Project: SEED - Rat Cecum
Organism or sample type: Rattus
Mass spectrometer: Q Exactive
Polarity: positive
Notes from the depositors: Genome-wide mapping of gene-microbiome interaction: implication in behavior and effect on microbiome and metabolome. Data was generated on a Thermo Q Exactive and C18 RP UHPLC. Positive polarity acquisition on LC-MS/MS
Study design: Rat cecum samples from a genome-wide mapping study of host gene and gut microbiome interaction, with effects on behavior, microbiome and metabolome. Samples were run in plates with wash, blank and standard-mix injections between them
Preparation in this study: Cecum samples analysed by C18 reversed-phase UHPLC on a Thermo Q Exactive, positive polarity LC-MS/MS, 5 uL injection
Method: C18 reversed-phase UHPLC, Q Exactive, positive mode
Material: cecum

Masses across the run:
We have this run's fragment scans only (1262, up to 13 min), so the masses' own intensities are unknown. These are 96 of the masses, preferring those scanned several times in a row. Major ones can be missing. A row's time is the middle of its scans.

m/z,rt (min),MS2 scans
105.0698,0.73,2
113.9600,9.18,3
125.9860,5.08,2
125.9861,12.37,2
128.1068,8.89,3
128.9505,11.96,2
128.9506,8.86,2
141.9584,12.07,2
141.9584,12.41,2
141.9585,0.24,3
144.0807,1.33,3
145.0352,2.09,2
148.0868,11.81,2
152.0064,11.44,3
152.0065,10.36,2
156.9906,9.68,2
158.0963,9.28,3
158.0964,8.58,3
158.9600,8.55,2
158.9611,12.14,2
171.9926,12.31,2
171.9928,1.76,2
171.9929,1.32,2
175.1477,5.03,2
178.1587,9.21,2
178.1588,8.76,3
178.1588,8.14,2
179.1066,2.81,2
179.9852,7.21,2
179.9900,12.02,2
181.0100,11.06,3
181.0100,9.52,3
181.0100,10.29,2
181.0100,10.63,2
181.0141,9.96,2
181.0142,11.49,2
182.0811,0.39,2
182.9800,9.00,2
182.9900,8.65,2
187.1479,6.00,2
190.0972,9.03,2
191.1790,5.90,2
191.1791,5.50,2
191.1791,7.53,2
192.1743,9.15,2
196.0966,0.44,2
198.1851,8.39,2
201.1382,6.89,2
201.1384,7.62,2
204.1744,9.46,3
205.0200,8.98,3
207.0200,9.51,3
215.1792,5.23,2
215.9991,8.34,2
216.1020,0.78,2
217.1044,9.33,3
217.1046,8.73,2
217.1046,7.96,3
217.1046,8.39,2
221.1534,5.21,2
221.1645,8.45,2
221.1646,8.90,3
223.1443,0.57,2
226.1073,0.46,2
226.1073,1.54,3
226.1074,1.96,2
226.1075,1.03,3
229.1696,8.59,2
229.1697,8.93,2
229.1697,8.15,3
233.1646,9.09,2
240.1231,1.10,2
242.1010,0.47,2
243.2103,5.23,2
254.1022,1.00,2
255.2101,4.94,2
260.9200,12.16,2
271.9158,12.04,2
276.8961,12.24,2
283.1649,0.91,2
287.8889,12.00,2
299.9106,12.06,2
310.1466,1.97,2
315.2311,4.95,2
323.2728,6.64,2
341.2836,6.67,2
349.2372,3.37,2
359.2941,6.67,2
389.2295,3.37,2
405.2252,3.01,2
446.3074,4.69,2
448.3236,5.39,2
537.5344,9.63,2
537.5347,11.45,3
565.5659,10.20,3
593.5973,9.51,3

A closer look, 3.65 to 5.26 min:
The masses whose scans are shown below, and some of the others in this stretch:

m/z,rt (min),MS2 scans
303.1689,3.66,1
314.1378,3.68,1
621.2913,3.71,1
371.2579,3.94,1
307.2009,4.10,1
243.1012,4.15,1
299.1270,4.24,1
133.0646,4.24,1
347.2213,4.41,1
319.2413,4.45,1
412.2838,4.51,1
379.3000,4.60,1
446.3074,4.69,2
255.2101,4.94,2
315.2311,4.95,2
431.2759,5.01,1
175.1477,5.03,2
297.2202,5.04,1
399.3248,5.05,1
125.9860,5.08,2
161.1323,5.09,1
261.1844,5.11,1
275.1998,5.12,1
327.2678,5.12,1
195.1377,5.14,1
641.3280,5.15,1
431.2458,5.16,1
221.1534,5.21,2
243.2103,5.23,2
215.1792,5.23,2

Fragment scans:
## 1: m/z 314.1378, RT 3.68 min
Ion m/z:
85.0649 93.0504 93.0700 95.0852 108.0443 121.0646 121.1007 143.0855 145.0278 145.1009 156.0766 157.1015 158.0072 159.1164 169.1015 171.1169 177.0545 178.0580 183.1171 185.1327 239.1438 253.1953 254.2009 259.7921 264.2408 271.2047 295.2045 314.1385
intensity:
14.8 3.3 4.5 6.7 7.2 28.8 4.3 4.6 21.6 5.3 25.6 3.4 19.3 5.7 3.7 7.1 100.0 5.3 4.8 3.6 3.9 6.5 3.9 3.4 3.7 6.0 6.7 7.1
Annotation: Peaks explained: 177.0545 C10H9O3+, 171.1169 C13H15+, 145.0278 C9H5O2+, 121.0646 C8H9O+, 108.0443 C6H6NO+, 85.0649 C5H9O+. The ion is C18H20NO4+. Likely class: Phenols.

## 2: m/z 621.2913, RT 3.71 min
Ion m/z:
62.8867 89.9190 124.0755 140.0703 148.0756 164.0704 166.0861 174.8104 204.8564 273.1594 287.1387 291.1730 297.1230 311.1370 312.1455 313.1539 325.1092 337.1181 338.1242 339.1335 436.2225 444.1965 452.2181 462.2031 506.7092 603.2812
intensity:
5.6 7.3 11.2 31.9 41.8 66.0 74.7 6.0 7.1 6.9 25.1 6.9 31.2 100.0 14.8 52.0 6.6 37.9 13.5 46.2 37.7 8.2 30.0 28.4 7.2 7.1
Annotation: Peaks explained: 166.0861 C9H12NO2+, 164.0704 C9H10NO2+. Ion C33H41N4O8+, likely [M+H]+ of C33H40N4O8; structure open.

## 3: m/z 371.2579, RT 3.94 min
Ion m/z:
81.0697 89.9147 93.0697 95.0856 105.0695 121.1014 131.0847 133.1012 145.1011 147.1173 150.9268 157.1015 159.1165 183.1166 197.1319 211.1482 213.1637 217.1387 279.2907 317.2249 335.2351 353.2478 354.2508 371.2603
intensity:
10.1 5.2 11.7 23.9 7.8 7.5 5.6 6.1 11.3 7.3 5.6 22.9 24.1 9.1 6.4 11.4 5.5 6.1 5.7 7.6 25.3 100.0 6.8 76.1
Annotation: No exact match. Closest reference: Hyodeoxycholic acid, CC(CCC(=O)O)C1CCC2C3CC(O)C4CC(O)CCC4(C)C3CCC12C ([M+H-H2O]+ 375.2894), shifted by -4.0313 (-H4). That gives C24H35O3+. The scaffold is a hypothesis.

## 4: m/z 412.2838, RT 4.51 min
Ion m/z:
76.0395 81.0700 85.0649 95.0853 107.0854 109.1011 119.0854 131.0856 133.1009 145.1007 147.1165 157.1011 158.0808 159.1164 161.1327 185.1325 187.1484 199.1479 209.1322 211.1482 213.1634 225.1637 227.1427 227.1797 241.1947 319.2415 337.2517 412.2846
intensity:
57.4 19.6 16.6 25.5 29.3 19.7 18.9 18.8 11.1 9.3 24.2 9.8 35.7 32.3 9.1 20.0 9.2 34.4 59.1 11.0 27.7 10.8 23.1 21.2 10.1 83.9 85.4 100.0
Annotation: Peaks explained: 337.2517 C24H33O+, 319.2415 C24H31+, 209.1322 C16H17+. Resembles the [M+H-2H2O]+ spectrum of Glycoursodeoxycholic acid (CC(CCC(=O)NCC(=O)O)C1CCC2C3C(O)CC4CC(O)CCC4(C)C3CCC12C, m/z 414.3003); the precursor differs by -H2. That gives C26H38NO3+. The link is tentative.

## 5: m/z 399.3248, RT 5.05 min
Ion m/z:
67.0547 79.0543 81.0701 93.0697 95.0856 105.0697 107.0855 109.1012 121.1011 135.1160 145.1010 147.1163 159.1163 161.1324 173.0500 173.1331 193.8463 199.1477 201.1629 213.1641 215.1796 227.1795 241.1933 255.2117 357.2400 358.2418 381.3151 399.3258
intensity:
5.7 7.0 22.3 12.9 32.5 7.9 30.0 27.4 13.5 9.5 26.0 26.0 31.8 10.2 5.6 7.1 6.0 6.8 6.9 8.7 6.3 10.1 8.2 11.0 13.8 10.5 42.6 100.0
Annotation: The ion is C27H43O2+.

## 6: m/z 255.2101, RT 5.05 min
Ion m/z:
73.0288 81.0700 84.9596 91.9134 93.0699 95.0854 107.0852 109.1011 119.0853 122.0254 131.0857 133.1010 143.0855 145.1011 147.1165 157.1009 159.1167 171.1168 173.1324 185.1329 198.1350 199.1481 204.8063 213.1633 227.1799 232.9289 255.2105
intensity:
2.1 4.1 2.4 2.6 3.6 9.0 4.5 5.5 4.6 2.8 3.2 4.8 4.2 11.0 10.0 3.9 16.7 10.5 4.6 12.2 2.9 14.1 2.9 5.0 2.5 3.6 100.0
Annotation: Assigned ions: 199.1481 C15H19+, 185.1329 C14H17+, 159.1167 C12H15+, 145.1011 C11H13+. The ion is C19H27+.

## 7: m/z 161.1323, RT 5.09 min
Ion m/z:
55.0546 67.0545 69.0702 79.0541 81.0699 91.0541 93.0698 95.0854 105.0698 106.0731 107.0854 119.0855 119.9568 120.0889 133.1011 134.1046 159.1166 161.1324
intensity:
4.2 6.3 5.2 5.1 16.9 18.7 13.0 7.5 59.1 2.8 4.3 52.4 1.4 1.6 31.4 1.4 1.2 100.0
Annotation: Peaks explained: 133.1011 C10H13+, 119.0855 C9H11+, 105.0698 C8H9+, 91.0541 C7H7+. The ion is C12H17+.

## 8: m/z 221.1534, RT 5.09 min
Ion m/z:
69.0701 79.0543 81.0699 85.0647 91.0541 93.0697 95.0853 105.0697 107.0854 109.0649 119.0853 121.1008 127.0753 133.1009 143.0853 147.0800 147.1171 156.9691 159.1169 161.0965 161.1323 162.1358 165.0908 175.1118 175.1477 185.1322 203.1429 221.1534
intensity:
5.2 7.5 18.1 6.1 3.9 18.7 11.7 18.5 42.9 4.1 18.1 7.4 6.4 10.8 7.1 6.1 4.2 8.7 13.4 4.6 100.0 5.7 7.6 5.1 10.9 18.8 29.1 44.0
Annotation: Assigned ions: 203.1429 C14H19O+, 161.1323 C12H17+, 107.0854 C8H11+. Ion C14H21O2+, likely [M+H]+ of C14H20O2; structure open.

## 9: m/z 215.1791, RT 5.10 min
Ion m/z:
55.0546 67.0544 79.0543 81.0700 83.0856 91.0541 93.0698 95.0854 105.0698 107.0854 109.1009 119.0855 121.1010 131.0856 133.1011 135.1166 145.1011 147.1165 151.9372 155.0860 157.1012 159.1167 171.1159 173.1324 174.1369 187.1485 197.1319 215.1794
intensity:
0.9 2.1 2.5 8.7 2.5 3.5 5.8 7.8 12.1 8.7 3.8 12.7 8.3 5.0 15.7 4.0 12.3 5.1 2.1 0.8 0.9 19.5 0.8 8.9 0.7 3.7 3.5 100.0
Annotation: Assigned ions: 159.1167 C12H15+, 133.1011 C10H13+, 119.0855 C9H11+. The ion is C16H23+.

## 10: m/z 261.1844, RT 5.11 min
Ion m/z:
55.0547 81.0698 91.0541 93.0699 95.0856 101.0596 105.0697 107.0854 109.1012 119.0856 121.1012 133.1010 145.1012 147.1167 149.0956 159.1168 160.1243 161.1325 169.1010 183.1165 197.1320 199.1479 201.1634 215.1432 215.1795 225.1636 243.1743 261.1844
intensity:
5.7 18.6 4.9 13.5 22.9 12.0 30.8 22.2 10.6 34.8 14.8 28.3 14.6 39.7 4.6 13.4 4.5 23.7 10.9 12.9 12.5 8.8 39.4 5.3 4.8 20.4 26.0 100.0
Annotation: Assigned ions: 201.1634 C15H21+, 147.1167 C11H15+, 119.0856 C9H11+, 105.0697 C8H9+. The ion is C17H25O2+.

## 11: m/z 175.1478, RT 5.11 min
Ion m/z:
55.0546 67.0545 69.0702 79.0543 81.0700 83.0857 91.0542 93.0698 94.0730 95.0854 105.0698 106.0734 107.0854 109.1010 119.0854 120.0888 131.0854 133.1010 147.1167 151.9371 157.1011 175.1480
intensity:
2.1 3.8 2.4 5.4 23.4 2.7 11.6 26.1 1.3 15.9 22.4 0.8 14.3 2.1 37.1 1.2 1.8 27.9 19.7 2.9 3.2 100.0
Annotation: Fragments: 147.1167 C11H15+, 133.1010 C10H13+, 119.0854 C9H11+, 105.0698 C8H9+, 93.0698 C7H9+, 81.0700 C6H9+. The ion is C13H19+.

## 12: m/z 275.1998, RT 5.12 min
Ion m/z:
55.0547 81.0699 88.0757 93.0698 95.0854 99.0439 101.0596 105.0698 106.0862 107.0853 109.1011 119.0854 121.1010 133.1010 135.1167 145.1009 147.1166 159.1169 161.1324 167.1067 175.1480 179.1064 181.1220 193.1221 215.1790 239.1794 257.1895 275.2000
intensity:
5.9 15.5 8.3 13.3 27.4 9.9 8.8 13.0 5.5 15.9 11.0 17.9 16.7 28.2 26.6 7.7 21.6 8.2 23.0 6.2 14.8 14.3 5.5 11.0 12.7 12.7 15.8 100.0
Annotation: Peaks explained: 133.1010 C10H13+, 95.0854 C7H11+. The ion is C18H27O2+.

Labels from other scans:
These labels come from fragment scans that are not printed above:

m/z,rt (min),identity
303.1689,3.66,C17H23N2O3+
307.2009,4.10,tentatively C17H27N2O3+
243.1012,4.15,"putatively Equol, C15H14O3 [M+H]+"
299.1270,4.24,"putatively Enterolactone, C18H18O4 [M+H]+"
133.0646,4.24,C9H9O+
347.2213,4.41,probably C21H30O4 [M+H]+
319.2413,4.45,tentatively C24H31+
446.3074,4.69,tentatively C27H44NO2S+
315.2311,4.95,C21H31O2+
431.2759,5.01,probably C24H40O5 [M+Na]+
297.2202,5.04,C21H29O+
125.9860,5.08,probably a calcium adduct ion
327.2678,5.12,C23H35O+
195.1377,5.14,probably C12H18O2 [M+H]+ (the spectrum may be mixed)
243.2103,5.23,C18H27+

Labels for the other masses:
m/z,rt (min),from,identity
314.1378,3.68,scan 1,C18H20NO4+
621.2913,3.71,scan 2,probably C33H40N4O8 [M+H]+
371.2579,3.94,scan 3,C24H35O3+
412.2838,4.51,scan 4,C26H38NO3+
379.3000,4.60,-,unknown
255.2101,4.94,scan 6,C19H27+
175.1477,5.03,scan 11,C13H19+
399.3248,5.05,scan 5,C27H43O2+
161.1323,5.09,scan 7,C12H17+
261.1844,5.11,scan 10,C17H25O2+
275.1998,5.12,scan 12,C18H27O2+
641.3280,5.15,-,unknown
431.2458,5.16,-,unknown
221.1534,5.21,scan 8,probably C14H20O2 [M+H]+
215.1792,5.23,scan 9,C16H23+